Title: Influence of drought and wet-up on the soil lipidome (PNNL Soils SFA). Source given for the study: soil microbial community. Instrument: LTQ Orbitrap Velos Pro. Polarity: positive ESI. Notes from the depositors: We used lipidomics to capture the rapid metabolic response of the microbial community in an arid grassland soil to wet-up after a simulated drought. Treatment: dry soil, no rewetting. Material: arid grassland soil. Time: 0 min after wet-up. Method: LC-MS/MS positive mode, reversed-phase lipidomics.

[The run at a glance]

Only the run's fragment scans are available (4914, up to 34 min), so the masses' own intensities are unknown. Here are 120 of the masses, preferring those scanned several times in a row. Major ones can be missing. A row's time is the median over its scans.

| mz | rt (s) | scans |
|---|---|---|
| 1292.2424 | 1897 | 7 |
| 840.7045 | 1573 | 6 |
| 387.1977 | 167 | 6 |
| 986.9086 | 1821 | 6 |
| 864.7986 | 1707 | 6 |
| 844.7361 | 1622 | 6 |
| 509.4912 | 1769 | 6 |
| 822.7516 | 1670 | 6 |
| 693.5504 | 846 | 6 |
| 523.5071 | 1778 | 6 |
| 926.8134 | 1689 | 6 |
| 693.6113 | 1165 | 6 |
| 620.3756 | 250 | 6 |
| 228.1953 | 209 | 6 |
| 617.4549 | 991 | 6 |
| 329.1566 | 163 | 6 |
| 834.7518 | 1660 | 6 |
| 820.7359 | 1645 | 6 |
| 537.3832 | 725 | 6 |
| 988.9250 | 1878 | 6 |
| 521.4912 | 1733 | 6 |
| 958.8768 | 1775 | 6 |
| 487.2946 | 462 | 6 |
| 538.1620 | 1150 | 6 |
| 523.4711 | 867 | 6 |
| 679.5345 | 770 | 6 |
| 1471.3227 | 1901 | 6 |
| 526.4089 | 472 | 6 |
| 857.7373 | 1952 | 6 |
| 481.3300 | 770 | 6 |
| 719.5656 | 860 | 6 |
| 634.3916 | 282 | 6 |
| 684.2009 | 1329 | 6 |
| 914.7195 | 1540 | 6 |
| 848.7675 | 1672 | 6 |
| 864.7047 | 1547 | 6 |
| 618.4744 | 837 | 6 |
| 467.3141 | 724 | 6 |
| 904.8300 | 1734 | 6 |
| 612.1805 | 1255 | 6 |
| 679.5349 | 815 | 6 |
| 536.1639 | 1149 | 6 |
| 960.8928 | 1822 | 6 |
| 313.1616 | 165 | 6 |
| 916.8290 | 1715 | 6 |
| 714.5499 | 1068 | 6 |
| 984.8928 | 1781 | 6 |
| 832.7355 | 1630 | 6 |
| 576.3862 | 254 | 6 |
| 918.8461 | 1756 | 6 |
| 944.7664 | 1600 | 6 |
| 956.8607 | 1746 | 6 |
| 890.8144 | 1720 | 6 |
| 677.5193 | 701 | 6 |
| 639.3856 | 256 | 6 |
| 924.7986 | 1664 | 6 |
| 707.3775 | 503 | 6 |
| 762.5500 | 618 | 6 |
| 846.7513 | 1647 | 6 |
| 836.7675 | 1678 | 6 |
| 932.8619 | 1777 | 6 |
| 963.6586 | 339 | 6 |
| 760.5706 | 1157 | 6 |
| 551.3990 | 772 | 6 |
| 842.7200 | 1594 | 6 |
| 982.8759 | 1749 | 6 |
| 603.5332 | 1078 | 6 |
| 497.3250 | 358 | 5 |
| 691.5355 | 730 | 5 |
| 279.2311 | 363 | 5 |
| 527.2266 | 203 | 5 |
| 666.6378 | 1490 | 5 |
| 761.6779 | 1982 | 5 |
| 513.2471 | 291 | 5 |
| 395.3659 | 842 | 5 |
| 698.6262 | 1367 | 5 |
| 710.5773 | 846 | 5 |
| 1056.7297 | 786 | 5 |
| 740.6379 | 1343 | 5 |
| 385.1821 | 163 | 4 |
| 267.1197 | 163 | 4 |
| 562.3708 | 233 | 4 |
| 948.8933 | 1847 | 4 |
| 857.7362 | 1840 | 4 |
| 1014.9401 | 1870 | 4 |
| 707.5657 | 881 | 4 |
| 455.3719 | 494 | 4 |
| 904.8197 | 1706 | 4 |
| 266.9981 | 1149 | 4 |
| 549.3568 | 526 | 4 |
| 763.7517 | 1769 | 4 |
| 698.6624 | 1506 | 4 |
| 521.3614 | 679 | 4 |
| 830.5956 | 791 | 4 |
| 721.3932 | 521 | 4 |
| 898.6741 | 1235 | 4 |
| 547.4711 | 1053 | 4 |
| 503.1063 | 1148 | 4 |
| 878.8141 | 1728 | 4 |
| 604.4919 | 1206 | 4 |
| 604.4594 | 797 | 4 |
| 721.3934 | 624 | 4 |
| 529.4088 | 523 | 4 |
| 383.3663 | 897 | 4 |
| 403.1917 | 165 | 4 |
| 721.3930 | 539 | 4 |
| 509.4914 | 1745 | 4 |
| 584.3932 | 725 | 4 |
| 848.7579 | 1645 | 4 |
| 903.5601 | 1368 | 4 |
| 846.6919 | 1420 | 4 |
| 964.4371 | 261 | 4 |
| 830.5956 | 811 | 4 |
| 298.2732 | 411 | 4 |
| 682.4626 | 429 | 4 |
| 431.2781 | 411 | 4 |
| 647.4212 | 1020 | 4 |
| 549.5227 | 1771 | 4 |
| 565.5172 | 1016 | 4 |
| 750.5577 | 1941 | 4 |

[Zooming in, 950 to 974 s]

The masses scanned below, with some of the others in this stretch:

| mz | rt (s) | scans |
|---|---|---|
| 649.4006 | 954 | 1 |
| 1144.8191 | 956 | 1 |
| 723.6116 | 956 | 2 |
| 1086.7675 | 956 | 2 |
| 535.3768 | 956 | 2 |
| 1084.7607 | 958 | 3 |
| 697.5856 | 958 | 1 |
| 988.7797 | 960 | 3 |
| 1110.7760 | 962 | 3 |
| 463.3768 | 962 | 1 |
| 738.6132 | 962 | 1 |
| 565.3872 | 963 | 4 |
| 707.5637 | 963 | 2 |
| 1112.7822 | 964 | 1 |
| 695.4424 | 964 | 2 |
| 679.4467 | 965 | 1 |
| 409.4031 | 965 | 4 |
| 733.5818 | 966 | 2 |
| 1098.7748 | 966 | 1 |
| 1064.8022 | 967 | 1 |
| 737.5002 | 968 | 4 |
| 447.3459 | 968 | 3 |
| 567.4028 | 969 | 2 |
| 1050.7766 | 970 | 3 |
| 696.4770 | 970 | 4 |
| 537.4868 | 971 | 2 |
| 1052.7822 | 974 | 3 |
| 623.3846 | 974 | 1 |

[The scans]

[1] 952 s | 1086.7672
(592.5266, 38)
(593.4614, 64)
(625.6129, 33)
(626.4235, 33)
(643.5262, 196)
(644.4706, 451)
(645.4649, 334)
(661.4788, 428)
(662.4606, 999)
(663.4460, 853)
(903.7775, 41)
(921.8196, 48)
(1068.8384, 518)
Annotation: Tentative composition C70H104NO8+. This ion alone may not settle the call.
Annotated peaks: 643.5262 C41H71O5+ | 645.4649 C46H61O2+ | 661.4788 C43H65O5+ | 662.4606 C38H64NO8+ | 663.4460 C41H61NO6+•

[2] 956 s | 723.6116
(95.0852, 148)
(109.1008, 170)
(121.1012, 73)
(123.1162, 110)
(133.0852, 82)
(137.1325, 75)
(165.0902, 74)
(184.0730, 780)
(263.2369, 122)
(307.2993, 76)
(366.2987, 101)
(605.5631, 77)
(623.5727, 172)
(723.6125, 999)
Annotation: By mass alone: 137.1325 C10H17+, 123.1162 C9H15+, 121.1012 C9H13+, 109.1008 C8H13+, 95.0852 C7H11+.

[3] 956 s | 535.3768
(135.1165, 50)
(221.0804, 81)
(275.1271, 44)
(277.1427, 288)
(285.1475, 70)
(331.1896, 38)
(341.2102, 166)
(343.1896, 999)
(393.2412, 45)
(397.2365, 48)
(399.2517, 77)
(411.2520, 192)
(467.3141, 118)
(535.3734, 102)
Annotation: Tentative composition C35H51O4+. Class: Prenol lipids.
Annotated peaks: 135.1165 C10H15+ | 221.0804 C12H13O4+ | 275.1271 C16H19O4+ | 277.1427 C16H21O4+ | 285.1475 C18H21O3+ | 341.2102 C22H29O3+ | 343.1896 C21H27O4+ | 393.2412 C26H33O3+ | 397.2365 C25H33O4+ | 399.2517 C25H35O4+ | 411.2520 C26H35O4+ | 467.3141 C30H43O4+ | 535.3734 C35H51O4+ (precursor)

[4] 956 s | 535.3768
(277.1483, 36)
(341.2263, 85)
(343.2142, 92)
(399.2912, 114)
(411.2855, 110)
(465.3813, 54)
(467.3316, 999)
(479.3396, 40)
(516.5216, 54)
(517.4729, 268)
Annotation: Tentative composition C35H51O4+. Class: Prenol lipids. A better scan would help confirm this.
Annotated peaks: 467.3316 C34H43O+

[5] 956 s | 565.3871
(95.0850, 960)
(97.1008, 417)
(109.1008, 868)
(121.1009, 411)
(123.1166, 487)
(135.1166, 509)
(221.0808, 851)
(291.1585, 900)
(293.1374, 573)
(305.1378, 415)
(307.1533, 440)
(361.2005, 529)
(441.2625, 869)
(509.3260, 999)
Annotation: The ion is C36H53O5+. Class: Prenol lipids.
Annotated peaks: 95.0850 C7H11+ | 97.1008 C7H13+ | 109.1008 C8H13+ | 121.1009 C9H13+ | 123.1166 C9H15+ | 135.1166 C10H15+ | 221.0808 C12H13O4+ | 291.1585 C17H23O4+ | 293.1374 C16H21O5+ | 305.1378 C17H21O5+ | 307.1533 C17H23O5+ | 361.2005 C21H29O5+ | 441.2625 C27H37O5+ | 509.3260 C32H45O5+

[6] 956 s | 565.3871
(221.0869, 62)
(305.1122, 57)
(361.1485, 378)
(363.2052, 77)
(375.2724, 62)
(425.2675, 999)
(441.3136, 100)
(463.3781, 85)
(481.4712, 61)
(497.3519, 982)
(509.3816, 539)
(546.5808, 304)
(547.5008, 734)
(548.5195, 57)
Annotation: Tentative composition C36H53O5+. A better scan would help confirm this. Some main peaks are unassigned, so the spectrum may be mixed.

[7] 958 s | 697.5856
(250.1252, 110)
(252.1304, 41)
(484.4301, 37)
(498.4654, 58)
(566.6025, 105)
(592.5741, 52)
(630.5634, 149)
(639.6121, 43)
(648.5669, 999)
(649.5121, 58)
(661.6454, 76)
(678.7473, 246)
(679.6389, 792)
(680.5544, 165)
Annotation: Likely inorganic or metal-containing ion. A better scan would help confirm this.

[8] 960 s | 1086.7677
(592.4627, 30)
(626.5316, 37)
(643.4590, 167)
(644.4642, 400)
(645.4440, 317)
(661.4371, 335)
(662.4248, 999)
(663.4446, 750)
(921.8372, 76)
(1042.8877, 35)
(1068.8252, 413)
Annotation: Tentative composition C70H104NO8+. This ion alone may not settle the call.

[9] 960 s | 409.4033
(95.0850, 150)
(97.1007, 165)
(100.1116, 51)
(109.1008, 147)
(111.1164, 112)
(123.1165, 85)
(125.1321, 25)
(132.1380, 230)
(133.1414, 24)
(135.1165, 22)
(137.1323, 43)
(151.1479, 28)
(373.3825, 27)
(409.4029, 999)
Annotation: Likely formula C27H52O2 ([M+H]+, ion C27H53O2+).
Annotated peaks: 95.0850 C7H11+ | 97.1007 C7H13+ | 109.1008 C8H13+ | 111.1164 C8H15+ | 123.1165 C9H15+ | 125.1321 C9H17+ | 135.1165 C10H15+ | 137.1323 C10H17+ | 151.1479 C11H19+ | 373.3825 C27H49+ | 409.4029 C27H53O2+ (precursor)

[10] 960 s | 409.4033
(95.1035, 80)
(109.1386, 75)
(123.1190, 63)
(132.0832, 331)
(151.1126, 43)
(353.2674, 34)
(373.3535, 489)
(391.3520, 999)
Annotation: Tentative composition C27H53O2+. A better scan would help confirm this. Some main peaks are unassigned, so the spectrum may be mixed.

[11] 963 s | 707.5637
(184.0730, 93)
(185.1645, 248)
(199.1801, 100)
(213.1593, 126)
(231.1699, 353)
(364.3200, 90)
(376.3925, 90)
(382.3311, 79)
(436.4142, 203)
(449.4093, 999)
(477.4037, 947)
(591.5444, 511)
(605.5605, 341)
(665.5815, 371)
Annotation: Formula candidates: C38H80N2O7P+, score 0.08.

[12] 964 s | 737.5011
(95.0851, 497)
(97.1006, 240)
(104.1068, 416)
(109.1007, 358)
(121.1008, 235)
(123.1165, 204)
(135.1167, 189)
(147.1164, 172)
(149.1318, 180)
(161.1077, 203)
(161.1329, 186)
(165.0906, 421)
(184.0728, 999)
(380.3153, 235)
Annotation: By mass alone: 149.1318 C11H17+, 147.1164 C11H15+, 135.1167 C10H15+, 123.1165 C9H15+, 121.1008 C9H13+, 109.1007 C8H13+, 104.1068 C5H14NO+, 97.1006 C7H13+, 95.0851 C7H11+. Commonly read as 104.1068 (choline), though other structures fit.

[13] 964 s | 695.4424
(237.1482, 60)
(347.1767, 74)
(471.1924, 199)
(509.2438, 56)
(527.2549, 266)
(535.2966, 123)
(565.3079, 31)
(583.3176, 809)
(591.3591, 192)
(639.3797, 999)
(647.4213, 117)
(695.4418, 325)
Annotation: Neutral losses: C4H8 to 639.3797. Formula candidates: C42H64O6P+, score 0.11.

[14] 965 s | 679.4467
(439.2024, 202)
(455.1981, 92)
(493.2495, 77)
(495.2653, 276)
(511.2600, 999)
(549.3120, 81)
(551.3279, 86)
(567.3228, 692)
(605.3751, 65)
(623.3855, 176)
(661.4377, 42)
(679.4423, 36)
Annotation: Tentative composition C42H64O5P+.
Annotated peaks: 439.2024 C26H32O4P+ | 455.1981 C26H32O5P+ | 493.2495 C30H38O4P+ | 495.2653 C30H40O4P+ | 511.2600 C30H40O5P+ | 549.3120 C34H46O4P+ | 551.3279 C34H48O4P+ | 567.3228 C34H48O5P+ | 605.3751 C38H54O4P+ | 623.3855 C38H56O5P+ | 661.4377 C42H62O4P+ | 679.4423 C42H64O5P+ (precursor)
Chance of each structure for C42H63O5P [M+H]+: 0.14 CC(C)(C)c1ccc(OP(=O)(Oc2ccc(C(C)(C)C)cc2C(C)(C)C)Oc2ccc(C(C)(C)CO)cc2C(C)(C)C)c(C(C)(C)C)c1 (in silico) | 0.86 something else

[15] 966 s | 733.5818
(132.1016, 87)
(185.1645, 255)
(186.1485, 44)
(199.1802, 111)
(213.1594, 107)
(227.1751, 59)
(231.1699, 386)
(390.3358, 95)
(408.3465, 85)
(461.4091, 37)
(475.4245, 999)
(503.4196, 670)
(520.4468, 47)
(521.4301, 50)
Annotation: By mass alone: 132.1016 C6H14NO2+. Formula candidates: C40H82N2O7P+, score 0.48; C42H77N4O6+, score 0.14.

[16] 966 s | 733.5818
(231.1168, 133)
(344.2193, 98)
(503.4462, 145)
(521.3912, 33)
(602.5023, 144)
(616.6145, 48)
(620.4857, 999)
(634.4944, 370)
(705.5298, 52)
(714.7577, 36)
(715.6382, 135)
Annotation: Formula candidates: C40H82N2O7P+, score 0.24.

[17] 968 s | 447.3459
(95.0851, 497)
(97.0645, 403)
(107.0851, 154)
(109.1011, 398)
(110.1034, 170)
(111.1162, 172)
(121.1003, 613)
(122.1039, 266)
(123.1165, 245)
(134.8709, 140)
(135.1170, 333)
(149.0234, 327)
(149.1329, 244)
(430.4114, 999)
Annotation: Tentative composition C28H47O4+.
Annotated peaks: 95.0851 C7H11+ | 97.0645 C6H9O+ | 107.0851 C8H11+ | 109.1011 C8H13+ | 111.1162 C8H15+ | 121.1003 C9H13+ | 123.1165 C9H15+ | 135.1170 C10H15+ | 149.0234 C8H5O3+ | 149.1329 C11H17+

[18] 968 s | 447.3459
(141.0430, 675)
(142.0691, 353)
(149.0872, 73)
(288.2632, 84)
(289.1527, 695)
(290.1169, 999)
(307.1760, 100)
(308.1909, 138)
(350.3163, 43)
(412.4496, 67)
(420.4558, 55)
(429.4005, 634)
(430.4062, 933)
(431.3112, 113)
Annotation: Tentative composition C28H47O4+. A better scan would help confirm this. Some main peaks are unassigned, so the spectrum may be mixed.

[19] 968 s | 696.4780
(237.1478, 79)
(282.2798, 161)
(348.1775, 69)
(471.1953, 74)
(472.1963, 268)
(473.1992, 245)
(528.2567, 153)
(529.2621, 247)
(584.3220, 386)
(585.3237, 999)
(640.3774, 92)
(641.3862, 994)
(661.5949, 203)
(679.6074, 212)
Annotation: Not annotated.

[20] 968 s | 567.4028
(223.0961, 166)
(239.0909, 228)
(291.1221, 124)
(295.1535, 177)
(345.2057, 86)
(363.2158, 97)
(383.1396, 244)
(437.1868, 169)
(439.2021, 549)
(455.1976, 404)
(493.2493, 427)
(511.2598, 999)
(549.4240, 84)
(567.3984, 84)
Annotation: Likely formula C36H54O5 ([M+H]+, ion C36H55O5+). Some main peaks are unassigned, so the spectrum may be mixed.

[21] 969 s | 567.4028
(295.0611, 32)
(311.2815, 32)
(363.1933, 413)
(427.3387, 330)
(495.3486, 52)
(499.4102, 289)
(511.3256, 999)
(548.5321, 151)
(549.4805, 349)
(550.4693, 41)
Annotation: Tentative composition C36H55O5+. A better scan would help confirm this. Some main peaks are unassigned, so the spectrum may be mixed.

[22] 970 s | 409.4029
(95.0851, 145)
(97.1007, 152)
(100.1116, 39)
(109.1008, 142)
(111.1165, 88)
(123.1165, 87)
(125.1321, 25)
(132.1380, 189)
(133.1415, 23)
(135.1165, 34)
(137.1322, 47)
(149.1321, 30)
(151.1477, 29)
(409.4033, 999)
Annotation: Likely formula C27H52O2 ([M+H]+, ion C27H53O2+).
Annotated peaks: 95.0851 C7H11+ | 97.1007 C7H13+ | 109.1008 C8H13+ | 111.1165 C8H15+ | 123.1165 C9H15+ | 125.1321 C9H17+ | 135.1165 C10H15+ | 137.1322 C10H17+ | 149.1321 C11H17+ | 151.1477 C11H19+ | 409.4033 C27H53O2+ (precursor)

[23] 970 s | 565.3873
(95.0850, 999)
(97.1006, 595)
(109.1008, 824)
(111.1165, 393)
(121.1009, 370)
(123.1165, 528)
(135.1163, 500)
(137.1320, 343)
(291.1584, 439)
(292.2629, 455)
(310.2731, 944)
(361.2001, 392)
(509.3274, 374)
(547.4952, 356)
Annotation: Likely formula C36H52O5 ([M+H]+, ion C36H53O5+).
Annotated peaks: 95.0850 C7H11+ | 97.1006 C7H13+ | 109.1008 C8H13+ | 111.1165 C8H15+ | 121.1009 C9H13+ | 123.1165 C9H15+ | 135.1163 C10H15+ | 137.1320 C10H17+ | 291.1584 C17H23O4+ | 361.2001 C21H29O5+ | 509.3274 C32H45O5+

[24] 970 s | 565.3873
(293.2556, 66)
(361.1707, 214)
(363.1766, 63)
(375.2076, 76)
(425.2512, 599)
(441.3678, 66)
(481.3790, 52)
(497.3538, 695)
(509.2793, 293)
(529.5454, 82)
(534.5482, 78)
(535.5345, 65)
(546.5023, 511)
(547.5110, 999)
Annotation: Tentative composition C36H53O5+. A better scan would help confirm this. Some main peaks are unassigned, so the spectrum may be mixed.

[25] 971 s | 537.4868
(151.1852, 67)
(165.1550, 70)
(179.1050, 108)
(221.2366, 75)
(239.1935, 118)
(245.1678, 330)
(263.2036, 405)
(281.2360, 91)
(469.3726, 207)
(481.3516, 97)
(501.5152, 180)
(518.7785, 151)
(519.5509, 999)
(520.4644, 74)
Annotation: The ion is C34H65O4+. A better scan would help confirm this. Some main peaks are unassigned, so the spectrum may be mixed.

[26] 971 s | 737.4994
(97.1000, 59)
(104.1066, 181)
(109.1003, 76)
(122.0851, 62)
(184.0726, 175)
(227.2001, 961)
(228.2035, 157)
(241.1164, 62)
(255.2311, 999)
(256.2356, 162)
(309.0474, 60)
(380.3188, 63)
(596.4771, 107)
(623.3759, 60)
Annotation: By mass alone: 109.1003 C8H13+, 104.1066 C5H14NO+. Commonly read as 104.1066 (choline), though other structures fit.

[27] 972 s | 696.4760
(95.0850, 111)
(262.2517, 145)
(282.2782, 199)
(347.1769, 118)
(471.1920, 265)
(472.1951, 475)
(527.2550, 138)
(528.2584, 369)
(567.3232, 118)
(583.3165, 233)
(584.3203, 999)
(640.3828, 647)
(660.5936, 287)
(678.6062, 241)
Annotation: By mass alone: 95.0850 C7H11+.

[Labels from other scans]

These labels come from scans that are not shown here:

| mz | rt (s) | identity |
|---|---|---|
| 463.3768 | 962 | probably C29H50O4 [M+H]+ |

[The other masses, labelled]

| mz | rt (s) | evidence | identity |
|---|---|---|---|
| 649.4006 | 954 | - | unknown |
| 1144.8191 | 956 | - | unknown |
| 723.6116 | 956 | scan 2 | unknown |
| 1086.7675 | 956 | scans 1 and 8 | tentatively C70H104NO8+ |
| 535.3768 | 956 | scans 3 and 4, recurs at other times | tentatively C35H51O4+ (perhaps background, or a peak's tail) |
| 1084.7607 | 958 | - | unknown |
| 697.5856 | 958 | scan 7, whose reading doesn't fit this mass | unknown |
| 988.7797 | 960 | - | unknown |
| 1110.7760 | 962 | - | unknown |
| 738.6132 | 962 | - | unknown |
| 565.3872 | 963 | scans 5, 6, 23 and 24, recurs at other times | probably C36H52O5 [M+H]+ (perhaps background, or a peak's tail) |
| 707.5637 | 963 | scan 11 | unknown |
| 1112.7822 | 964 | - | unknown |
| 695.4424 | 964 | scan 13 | unknown |
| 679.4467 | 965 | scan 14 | tentatively C42H64O5P+ |
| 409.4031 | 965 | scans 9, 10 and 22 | probably C27H52O2 [M+H]+ |
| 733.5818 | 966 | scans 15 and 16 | unknown |
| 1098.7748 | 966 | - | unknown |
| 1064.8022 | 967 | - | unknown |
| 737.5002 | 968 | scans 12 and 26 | unknown |
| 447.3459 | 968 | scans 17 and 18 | tentatively C28H47O4+ |
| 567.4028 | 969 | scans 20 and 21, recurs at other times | probably C36H54O5 [M+H]+ (the spectrum may be mixed) (perhaps background, or a peak's tail) |
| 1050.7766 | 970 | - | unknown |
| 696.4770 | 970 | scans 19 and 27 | unknown |
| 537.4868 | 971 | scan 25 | probably C34H65O4+ (the spectrum may be mixed) |
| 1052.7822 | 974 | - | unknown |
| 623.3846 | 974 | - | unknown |